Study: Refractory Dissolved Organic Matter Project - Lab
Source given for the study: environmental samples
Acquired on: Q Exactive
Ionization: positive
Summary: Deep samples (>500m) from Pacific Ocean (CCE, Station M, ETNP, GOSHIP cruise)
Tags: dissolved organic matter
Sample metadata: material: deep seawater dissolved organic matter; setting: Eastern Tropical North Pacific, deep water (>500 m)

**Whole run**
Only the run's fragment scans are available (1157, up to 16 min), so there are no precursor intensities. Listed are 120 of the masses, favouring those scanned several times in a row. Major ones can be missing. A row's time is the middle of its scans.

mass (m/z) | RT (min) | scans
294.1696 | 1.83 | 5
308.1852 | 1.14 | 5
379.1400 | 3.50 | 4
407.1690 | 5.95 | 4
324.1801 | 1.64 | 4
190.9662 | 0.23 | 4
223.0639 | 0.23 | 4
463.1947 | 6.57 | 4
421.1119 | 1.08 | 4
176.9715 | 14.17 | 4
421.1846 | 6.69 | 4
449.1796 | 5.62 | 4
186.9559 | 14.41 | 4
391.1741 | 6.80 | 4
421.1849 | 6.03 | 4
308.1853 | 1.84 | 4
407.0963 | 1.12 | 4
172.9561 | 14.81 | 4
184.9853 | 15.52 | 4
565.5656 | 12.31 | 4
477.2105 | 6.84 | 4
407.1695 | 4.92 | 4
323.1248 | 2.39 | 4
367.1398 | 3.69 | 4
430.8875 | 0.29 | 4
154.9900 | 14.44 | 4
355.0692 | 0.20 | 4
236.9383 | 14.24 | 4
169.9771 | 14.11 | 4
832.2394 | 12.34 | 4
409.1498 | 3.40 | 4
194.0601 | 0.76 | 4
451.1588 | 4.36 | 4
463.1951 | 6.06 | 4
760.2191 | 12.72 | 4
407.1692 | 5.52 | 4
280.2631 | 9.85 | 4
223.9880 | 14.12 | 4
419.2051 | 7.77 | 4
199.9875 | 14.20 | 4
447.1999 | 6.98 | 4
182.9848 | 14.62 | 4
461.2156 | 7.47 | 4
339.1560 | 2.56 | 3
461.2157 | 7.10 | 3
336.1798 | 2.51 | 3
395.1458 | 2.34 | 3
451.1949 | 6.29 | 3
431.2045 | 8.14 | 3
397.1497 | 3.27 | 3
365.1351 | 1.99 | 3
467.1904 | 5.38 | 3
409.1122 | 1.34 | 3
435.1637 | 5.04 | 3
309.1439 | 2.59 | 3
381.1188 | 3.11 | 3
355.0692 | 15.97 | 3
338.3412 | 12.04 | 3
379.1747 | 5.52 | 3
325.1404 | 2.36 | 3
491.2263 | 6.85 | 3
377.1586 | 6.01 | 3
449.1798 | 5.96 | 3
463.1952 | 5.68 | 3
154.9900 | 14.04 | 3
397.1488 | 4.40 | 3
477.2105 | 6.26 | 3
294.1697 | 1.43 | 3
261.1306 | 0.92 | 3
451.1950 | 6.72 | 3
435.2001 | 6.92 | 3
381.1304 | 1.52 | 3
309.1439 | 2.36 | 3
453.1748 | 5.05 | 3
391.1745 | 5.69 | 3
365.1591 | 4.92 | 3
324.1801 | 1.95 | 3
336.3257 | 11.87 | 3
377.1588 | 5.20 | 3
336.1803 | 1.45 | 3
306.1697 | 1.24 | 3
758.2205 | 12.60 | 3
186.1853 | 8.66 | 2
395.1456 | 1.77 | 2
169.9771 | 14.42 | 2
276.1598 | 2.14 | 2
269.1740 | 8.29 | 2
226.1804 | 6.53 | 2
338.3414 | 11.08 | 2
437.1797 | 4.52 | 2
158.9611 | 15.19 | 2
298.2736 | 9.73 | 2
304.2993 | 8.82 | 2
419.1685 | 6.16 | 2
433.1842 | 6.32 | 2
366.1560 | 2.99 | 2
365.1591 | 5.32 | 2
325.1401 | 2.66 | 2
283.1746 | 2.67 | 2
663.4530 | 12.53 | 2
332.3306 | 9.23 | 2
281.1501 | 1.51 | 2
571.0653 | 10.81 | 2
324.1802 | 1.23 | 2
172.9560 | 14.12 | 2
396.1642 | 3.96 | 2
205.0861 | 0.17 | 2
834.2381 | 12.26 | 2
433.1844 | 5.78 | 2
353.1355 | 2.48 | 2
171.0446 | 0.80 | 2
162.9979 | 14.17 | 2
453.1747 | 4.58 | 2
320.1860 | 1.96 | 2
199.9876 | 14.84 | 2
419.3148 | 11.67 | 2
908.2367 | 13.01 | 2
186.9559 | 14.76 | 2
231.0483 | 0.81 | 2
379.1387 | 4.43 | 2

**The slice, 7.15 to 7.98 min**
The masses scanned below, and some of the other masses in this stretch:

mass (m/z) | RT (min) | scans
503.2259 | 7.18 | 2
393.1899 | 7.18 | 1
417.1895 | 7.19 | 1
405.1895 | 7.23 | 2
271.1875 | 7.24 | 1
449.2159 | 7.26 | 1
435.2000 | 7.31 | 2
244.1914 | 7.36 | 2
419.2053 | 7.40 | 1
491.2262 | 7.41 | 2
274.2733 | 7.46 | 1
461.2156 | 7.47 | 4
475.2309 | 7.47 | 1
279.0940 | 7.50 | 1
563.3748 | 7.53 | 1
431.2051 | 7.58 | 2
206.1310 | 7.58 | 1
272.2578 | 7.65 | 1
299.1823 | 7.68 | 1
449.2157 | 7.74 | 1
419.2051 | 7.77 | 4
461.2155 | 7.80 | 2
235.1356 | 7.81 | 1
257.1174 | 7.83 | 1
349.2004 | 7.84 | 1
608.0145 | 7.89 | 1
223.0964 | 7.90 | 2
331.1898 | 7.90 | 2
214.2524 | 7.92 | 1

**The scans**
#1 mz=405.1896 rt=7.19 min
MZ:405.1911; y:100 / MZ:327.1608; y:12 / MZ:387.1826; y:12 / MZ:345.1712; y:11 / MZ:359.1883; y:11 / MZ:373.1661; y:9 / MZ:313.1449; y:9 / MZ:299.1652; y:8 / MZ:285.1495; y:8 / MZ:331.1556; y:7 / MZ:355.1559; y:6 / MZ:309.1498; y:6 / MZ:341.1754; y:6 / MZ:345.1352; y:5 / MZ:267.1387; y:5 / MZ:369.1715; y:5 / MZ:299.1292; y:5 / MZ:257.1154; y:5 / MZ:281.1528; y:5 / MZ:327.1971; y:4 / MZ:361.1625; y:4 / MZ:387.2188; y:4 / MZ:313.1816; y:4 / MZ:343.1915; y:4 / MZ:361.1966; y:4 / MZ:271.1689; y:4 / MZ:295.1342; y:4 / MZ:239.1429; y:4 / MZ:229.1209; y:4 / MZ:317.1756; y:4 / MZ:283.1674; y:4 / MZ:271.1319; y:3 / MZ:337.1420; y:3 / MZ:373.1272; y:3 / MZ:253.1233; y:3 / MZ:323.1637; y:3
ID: The ion is C22H29O7+. This scan alone may not settle the call.

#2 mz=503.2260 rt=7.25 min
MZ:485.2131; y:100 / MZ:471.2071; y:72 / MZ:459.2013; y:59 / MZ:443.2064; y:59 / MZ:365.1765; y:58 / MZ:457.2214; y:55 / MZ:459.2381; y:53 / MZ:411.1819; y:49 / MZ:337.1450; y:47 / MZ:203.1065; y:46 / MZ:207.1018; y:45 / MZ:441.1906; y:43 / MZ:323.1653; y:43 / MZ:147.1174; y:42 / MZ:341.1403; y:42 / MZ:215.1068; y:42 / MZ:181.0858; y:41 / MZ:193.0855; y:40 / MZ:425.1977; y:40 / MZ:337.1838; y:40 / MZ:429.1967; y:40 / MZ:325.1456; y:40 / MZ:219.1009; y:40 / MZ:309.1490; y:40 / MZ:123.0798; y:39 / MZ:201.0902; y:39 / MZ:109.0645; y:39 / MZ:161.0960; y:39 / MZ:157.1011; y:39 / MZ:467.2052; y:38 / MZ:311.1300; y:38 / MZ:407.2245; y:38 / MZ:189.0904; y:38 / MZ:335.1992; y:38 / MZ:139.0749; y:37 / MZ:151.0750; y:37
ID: Tentative composition C27H35O9+. Estimated probability 0.87.
Assigned peaks:
- m/z 485.2131 C27H33O8+ loss of H2O
- m/z 467.2052 C27H31O7+ loss of 2 H2O
- m/z 459.2013 C25H31O8+ loss of C2H4O
- m/z 457.2214 C26H33O7+ loss of CH2O2
- m/z 443.2064 C25H31O7+ loss of C2H4O2
- m/z 441.1906 C25H29O7+ loss of C2H6O2
- m/z 337.1838 C15H29O8+
- m/z 335.1992 C23H27O2+
- m/z 219.1009 C13H15O3+
- m/z 215.1068 C14H15O2+
- m/z 203.1065 C13H15O2+
- m/z 201.0902 C13H13O2+
- m/z 193.0855 C11H13O3+
- m/z 189.0904 C12H13O2+
- m/z 181.0858 C10H13O3+
- m/z 161.0960 C11H13O+
- m/z 157.1011 C12H13+
- m/z 151.0750 C9H11O2+
- m/z 139.0749 C8H11O2+
- m/z 123.0798 C8H11O+
- m/z 109.0645 C7H9O+

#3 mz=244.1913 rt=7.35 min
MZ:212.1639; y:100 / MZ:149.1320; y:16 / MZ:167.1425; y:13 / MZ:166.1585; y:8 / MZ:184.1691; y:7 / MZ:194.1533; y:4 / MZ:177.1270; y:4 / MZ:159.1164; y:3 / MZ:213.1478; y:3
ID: C13H26NO3+; most likely C13H25NO3 as [M+H]+. No structure assigned. Estimated probability 0.98. Likely class: Fatty Acyls.
Assigned peaks:
- m/z 212.1639 C12H22NO2+ loss of CH4O
- m/z 194.1533 C12H20NO+
- m/z 184.1691 C11H22NO+ loss of C2H4O2
- m/z 167.1425 C11H19O+ loss of C2H7NO2
- m/z 166.1585 C11H20N+ loss of C2H6O3
- m/z 149.1320 C11H17+

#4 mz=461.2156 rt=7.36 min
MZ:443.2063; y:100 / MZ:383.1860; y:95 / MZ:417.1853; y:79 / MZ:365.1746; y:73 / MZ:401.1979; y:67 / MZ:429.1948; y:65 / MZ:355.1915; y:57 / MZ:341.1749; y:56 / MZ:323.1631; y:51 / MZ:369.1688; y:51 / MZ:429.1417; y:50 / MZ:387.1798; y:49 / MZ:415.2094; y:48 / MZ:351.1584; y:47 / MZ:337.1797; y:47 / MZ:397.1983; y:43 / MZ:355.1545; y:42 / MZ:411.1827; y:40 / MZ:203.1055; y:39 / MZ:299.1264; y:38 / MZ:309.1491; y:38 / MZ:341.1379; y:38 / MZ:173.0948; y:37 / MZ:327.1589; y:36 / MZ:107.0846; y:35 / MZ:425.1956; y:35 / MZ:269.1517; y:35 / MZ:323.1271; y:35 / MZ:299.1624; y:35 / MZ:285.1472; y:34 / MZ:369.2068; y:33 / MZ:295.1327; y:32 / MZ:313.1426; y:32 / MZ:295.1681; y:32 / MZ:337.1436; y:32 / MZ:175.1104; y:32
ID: The ion is C25H33O8+. Estimated probability 0.98.
Assigned peaks:
- m/z 443.2063 C25H31O7+ loss of H2O
- m/z 425.1956 C25H29O6+ loss of 2 H2O
- m/z 415.2094 C24H31O6+ loss of CH2O2
- m/z 397.1983 C24H29O5+ loss of CH2O2 + H2O
- m/z 387.1798 C22H27O6+ loss of C3H6O2
- m/z 369.1688 C22H25O5+ loss of C3H8O3
- m/z 365.1746 C23H25O4+
- m/z 351.1584 C22H23O4+
- m/z 341.1749 C21H25O4+
- m/z 341.1379 C20H21O5+
- m/z 337.1797 C22H25O3+
- m/z 327.1589 C20H23O4+
- m/z 323.1631 C21H23O3+
- m/z 313.1426 C19H21O4+
- m/z 299.1624 C19H23O3+
- m/z 299.1264 C18H19O4+
- m/z 295.1681 C20H23O2+
- m/z 295.1327 C19H19O3+
- m/z 285.1472 C18H21O3+
- m/z 269.1517 C18H21O2+
- m/z 203.1055 C13H15O2+
- m/z 175.1104 C12H15O+
- m/z 173.0948 C12H13O+
- m/z 107.0846 C8H11+

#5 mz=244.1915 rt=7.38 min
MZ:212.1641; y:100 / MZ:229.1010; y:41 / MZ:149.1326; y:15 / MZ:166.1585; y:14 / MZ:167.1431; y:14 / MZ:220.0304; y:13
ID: C13H26NO3+; most likely C13H25NO3 as [M+H]+. No structure assigned. Estimated probability 0.86.
Assigned peaks:
- m/z 212.1641 C12H22NO2+ loss of CH4O
- m/z 167.1431 C11H19O+ loss of C2H7NO2
- m/z 166.1585 C11H20N+ loss of C2H6O3
- m/z 149.1326 C11H17+

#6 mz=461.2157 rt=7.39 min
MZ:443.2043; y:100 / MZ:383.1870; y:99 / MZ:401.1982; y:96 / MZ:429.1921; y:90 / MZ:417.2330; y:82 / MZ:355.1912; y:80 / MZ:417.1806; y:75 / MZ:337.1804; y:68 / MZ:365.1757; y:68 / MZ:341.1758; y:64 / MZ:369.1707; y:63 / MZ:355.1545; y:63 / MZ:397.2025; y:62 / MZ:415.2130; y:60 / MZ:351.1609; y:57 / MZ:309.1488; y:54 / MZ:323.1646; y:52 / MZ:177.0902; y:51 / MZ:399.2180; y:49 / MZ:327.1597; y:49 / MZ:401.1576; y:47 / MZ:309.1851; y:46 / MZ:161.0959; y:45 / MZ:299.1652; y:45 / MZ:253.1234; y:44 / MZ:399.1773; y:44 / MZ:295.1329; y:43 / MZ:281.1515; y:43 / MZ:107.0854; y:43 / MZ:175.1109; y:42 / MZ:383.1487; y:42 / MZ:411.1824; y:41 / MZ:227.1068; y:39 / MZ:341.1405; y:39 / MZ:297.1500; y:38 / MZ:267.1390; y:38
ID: The ion is C25H33O8+. This scan alone may not settle the call.

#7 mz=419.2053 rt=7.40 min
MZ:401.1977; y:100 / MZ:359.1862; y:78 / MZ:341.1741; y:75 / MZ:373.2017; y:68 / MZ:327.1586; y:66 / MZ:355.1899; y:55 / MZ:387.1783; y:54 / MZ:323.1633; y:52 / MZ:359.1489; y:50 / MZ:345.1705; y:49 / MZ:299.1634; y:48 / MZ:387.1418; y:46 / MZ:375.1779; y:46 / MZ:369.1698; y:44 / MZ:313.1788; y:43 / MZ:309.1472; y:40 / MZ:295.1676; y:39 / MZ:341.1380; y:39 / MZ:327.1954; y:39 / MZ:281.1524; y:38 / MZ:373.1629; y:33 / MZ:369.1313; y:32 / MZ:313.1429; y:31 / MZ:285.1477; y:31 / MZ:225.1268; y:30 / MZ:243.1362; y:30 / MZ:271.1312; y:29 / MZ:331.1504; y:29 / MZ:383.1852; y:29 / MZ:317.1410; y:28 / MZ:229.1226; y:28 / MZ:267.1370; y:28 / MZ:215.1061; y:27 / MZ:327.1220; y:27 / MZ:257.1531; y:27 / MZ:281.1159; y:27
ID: Mass differences fit CH4O to 387.1783, C2H6O to 373.1629, CH2O2 + H2O to 355.1899, C6H10O5 to 257.1531. No confident formula. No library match.

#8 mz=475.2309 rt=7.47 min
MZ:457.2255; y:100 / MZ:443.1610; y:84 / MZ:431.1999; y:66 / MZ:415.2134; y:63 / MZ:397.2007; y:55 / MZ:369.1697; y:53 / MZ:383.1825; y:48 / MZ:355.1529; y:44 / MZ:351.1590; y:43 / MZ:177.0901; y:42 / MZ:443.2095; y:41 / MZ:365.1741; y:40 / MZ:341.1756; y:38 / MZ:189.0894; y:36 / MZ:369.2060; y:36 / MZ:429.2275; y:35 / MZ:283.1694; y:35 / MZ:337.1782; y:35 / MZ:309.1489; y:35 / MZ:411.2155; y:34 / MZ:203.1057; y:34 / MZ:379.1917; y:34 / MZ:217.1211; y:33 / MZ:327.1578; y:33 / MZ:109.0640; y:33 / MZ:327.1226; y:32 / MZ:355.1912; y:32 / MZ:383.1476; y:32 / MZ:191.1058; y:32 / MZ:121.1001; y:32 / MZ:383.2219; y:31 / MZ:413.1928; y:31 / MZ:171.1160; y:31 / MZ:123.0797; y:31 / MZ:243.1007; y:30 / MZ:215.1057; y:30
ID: The ion is C26H35O8+. Estimated probability 0.95.
Assigned peaks:
- m/z 413.1928 C24H29O6+ loss of C2H6O2
- m/z 411.2155 C25H31O5+ loss of CH2O2 + H2O
- m/z 397.2007 C24H29O5+ loss of C2H6O3
- m/z 383.1825 C23H27O5+ loss of C3H8O3
- m/z 369.2060 C23H29O4+
- m/z 369.1697 C22H25O5+
- m/z 365.1741 C23H25O4+
- m/z 355.1529 C21H23O5+
- m/z 337.1782 C22H25O3+
- m/z 327.1578 C20H23O4+
- m/z 327.1226 C19H19O5+
- m/z 283.1694 C19H23O2+
- m/z 243.1007 C15H15O3+
- m/z 217.1211 C14H17O2+
- m/z 215.1057 C14H15O2+
- m/z 203.1057 C13H15O2+
- m/z 191.1058 C12H15O2+
- m/z 189.0894 C12H13O2+
- m/z 177.0901 C11H13O2+
- m/z 171.1160 C13H15+
- m/z 123.0797 C8H11O+
- m/z 121.1001 C9H13+
- m/z 109.0640 C7H9O+
Candidates for C26H34O8 [M+H]+, with the chance of each:
- Terretonin D, C=C1CC2C3(C)CCC(=O)C(C)(C)C3C(=O)C(O)C2(C)C2C(=O)OC(C)(C(=O)OC)C(=O)C12C (14%)
- Terreustoxin E, C=C1CC2C3(C)CCC(=O)C(C)(C)C3C(=O)C(O)C2(C)C2(C(=O)OC)C(=O)C(C)OC(=O)C12C (9%)
- something else (77%)

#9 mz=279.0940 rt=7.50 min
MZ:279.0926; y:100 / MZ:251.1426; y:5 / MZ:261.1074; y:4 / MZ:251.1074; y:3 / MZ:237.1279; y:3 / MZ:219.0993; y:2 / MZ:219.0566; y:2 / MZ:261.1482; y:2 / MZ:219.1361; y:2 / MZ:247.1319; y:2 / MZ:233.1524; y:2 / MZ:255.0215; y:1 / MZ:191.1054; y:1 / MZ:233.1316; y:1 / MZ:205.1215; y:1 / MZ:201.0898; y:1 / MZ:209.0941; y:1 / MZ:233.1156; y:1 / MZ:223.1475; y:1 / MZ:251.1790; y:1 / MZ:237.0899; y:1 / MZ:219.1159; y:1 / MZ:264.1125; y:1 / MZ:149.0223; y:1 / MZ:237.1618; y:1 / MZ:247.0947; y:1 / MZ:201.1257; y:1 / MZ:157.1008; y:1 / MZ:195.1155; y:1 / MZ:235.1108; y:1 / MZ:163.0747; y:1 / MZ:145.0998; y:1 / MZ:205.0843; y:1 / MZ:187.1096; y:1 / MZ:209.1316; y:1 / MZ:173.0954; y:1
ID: No confident formula. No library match.

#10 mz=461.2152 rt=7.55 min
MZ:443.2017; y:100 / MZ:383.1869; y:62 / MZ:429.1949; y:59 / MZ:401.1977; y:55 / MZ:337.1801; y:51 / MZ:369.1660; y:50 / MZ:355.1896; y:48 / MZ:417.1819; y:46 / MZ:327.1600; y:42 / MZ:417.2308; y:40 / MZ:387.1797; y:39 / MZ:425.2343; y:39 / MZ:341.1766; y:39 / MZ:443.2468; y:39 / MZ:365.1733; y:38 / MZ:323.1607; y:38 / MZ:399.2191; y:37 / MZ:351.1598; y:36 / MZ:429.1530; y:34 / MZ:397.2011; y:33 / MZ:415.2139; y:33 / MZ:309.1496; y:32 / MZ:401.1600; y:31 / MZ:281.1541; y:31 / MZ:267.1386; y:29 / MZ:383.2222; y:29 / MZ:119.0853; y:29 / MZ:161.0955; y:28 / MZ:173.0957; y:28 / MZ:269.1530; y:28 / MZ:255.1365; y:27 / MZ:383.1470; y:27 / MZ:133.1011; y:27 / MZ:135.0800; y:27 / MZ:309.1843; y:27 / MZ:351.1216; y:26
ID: Low-mass fragments fit 135.0800 C9H11O+, 133.1011 C10H13+, 119.0853 C9H11+. No confident formula. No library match.

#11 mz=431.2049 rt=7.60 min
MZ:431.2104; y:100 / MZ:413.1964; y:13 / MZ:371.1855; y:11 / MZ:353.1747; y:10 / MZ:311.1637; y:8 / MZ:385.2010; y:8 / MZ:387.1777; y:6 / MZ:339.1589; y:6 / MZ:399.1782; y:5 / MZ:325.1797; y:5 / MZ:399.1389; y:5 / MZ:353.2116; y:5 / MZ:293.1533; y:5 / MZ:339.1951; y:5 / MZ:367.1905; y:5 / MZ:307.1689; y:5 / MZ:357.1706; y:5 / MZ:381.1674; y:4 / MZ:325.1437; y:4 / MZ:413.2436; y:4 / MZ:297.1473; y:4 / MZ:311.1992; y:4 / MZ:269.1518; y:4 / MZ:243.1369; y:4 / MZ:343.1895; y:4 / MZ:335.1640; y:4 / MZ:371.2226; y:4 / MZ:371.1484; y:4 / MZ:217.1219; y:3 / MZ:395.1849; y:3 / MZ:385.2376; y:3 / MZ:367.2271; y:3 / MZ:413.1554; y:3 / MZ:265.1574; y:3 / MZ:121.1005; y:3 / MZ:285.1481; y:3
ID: Mass differences fit CH4O to 399.1782, C6H10O4 to 285.1481, C6H10O5 to 269.1518. Low-mass fragments fit 121.1005 C9H13+. No confident formula. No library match.

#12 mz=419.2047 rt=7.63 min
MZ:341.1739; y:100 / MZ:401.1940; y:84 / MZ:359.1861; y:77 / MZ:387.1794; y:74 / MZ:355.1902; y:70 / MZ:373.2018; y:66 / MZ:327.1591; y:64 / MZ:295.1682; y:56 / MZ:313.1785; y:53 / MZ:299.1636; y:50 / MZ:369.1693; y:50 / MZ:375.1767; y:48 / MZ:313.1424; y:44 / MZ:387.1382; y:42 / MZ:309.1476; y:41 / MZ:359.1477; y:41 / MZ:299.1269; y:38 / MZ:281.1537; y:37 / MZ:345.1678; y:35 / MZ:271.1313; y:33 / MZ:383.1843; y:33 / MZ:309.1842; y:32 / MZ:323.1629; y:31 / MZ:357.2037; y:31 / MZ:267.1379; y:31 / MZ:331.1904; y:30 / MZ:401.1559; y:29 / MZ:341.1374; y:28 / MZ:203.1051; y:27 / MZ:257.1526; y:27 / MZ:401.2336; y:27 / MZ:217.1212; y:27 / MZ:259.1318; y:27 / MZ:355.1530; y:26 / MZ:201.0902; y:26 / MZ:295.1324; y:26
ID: Mass differences fit H2O to 401.1940, C6H10O5 to 257.1526. No confident formula. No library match.

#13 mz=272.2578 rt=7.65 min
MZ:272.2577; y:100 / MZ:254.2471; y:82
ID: C16H34NO2+; most likely C16H33NO2 as [M+H]+. No structure assigned. Estimated probability 0.98.
Assigned peaks:
- m/z 272.2577 precursor
- m/z 254.2471 C16H32NO+ loss of H2O

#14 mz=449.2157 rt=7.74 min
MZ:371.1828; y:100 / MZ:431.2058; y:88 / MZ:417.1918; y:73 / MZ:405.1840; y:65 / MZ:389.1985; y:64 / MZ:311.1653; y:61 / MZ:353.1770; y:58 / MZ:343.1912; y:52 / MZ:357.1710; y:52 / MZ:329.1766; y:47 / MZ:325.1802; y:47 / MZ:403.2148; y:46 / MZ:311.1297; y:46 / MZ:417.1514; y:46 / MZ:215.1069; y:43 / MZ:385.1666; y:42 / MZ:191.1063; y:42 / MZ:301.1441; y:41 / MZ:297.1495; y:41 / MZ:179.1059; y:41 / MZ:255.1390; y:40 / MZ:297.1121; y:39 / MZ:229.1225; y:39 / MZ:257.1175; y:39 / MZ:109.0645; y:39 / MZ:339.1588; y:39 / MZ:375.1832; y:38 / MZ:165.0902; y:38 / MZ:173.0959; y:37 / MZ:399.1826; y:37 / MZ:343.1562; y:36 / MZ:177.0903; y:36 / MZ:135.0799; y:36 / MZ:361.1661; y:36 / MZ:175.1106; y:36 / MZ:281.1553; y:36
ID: The ion is C24H33O8+.

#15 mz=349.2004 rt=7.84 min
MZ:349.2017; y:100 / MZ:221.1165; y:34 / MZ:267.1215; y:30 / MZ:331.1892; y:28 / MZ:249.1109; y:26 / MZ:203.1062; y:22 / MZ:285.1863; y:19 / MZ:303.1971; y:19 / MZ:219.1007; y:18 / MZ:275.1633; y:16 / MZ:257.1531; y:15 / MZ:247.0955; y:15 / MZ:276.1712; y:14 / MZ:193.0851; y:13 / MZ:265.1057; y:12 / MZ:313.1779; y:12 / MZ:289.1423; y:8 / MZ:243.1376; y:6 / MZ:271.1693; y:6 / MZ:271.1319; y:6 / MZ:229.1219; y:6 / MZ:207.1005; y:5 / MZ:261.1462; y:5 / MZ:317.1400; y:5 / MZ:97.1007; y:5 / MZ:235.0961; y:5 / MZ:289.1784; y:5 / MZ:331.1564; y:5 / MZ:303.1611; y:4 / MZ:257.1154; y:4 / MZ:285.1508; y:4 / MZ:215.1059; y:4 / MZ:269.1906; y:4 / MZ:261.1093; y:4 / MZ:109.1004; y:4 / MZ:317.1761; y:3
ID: The ion is C20H29O5+. Estimated probability 1.00.
Assigned peaks:
- m/z 349.2017 precursor
- m/z 331.1892 C20H27O4+ loss of H2O
- m/z 313.1779 C20H25O3+ loss of 2 H2O
- m/z 289.1784 C18H25O3+ loss of C2H4O2
- m/z 289.1423 C17H21O4+ loss of C3H8O
- m/z 276.1712 C17H24O3+•
- m/z 275.1633 C17H23O3+ loss of C3H6O2
- m/z 271.1693 C18H23O2+ loss of C2H6O3
- m/z 271.1319 C17H19O3+
- m/z 267.1215 C14H19O5+ loss of C6H10
- m/z 265.1057 C14H17O5+ loss of C6H12
- m/z 257.1531 C17H21O2+ loss of C3H8O3
- m/z 249.1109 C14H17O4+
- m/z 247.0955 C14H15O4+
- m/z 243.1376 C16H19O2+
- m/z 235.0961 C13H15O4+
- m/z 229.1219 C15H17O2+
- m/z 221.1165 C13H17O3+
- m/z 219.1007 C13H15O3+
- m/z 215.1059 C14H15O2+
- m/z 207.1005 C12H15O3+
- m/z 203.1062 C13H15O2+
- m/z 193.0851 C11H13O3+
- m/z 109.1004 C8H13+
- m/z 97.1007 C7H13+

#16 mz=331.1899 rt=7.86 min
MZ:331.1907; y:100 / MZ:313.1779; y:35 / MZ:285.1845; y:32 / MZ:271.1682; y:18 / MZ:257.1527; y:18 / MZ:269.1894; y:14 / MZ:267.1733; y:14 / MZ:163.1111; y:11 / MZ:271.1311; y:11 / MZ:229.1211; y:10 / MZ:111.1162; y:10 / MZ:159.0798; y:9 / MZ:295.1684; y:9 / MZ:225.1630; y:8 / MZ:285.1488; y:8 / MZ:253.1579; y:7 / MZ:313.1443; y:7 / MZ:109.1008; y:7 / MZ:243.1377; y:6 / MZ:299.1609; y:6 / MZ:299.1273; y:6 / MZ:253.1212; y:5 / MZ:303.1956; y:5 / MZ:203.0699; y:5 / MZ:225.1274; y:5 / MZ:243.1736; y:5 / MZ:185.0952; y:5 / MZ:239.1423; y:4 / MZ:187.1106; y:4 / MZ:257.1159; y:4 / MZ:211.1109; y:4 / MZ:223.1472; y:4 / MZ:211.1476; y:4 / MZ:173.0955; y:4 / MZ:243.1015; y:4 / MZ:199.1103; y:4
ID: The ion is C20H27O4+. Estimated probability 1.00.
Assigned peaks:
- m/z 331.1907 precursor
- m/z 313.1779 C20H25O3+ loss of H2O
- m/z 303.1956 C19H27O3+ loss of CO
- m/z 295.1684 C20H23O2+ loss of 2 H2O
- m/z 285.1845 C19H25O2+ loss of CH2O2
- m/z 271.1682 C18H23O2+ loss of C2H4O2
- m/z 271.1311 C17H19O3+ loss of C3H8O
- m/z 269.1894 C19H25O+ loss of CH2O3
- m/z 267.1733 C19H23O+ loss of CH2O2 + H2O
- m/z 257.1527 C17H21O2+ loss of C3H6O2
- m/z 257.1159 C16H17O3+ loss of C4H10O
- m/z 253.1579 C18H21O+ loss of C2H6O3
- m/z 253.1212 C17H17O2+
- m/z 243.1736 C17H23O+ loss of C3H4O3
- m/z 243.1377 C16H19O2+ loss of C4H8O2
- m/z 243.1015 C15H15O3+ loss of C5H12O
- m/z 239.1423 C17H19O+ loss of C3H8O3
- m/z 229.1211 C15H17O2+
- m/z 225.1630 C17H21+
- m/z 225.1274 C16H17O+
- m/z 223.1472 C17H19+
- m/z 211.1476 C16H19+
- m/z 211.1109 C15H15O+
- m/z 203.0699 C12H11O3+
- m/z 199.1103 C14H15O+
- m/z 187.1106 C13H15O+
- m/z 185.0952 C13H13O+
- m/z 173.0955 C12H13O+
- m/z 163.1111 C11H15O+
- m/z 159.0798 C11H11O+
- m/z 111.1162 C8H15+
- m/z 109.1008 C8H13+

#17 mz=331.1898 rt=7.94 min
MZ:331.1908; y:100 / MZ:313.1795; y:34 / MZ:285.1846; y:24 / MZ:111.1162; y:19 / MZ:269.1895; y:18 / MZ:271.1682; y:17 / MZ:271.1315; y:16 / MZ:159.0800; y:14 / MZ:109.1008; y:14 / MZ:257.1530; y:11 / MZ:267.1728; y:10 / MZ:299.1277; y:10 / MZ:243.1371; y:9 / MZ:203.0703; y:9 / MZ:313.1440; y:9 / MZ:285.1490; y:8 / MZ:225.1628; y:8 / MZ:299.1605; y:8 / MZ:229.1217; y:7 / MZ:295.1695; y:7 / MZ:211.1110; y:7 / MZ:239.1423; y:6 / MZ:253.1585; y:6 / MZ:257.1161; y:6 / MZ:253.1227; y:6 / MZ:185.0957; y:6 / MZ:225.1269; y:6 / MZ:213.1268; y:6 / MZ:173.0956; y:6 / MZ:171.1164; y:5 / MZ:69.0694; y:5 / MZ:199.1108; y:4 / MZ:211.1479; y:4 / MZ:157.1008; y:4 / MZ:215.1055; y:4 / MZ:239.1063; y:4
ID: The ion is C20H27O4+. Estimated probability 0.99.
Assigned peaks:
- m/z 331.1908 precursor
- m/z 313.1795 C20H25O3+ loss of H2O
- m/z 285.1846 C19H25O2+ loss of CH2O2
- m/z 271.1682 C18H23O2+ loss of C2H4O2
- m/z 271.1315 C17H19O3+ loss of C3H8O
- m/z 269.1895 C19H25O+ loss of CH2O3
- m/z 267.1728 C19H23O+ loss of CH2O2 + H2O
- m/z 257.1530 C17H21O2+ loss of C3H6O2
- m/z 257.1161 C16H17O3+ loss of C4H10O
- m/z 253.1585 C18H21O+ loss of C2H6O3
- m/z 243.1371 C16H19O2+ loss of C4H8O2
- m/z 239.1423 C17H19O+ loss of C3H8O3
- m/z 229.1217 C15H17O2+
- m/z 225.1628 C17H21+
- m/z 225.1269 C16H17O+
- m/z 215.1055 C14H15O2+
- m/z 213.1268 C15H17O+
- m/z 211.1479 C16H19+
- m/z 211.1110 C15H15O+
- m/z 203.0703 C12H11O3+
- m/z 199.1108 C14H15O+
- m/z 185.0957 C13H13O+
- m/z 173.0956 C12H13O+
- m/z 171.1164 C13H15+
- m/z 159.0800 C11H11O+
- m/z 157.1008 C12H13+
- m/z 111.1162 C8H15+
- m/z 109.1008 C8H13+
- m/z 69.0694 C5H9+

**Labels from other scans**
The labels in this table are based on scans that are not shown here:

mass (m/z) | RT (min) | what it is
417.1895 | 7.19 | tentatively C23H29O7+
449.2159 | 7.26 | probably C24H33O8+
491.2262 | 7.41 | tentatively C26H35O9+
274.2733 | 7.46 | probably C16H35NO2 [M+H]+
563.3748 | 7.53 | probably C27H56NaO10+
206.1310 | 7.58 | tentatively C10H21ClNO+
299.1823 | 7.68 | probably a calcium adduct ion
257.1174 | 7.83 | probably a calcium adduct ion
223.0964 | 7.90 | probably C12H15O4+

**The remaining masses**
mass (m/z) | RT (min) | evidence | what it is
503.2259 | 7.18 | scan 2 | tentatively C27H35O9+
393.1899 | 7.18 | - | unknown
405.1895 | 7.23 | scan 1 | probably C22H29O7+
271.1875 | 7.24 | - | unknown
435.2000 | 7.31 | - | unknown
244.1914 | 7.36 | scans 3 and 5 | probably C13H25NO3 [M+H]+
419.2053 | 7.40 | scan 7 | unknown
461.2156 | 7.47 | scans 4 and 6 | C25H33O8+
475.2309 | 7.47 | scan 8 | C26H35O8+
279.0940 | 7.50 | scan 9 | unknown
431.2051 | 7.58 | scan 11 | unknown
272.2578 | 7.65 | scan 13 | probably C16H33NO2 [M+H]+
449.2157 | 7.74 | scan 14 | probably C24H33O8+
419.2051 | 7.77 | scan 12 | unknown
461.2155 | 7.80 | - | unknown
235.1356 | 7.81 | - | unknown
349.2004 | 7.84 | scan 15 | C20H29O5+
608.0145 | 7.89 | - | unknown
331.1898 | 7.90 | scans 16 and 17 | C20H27O4+
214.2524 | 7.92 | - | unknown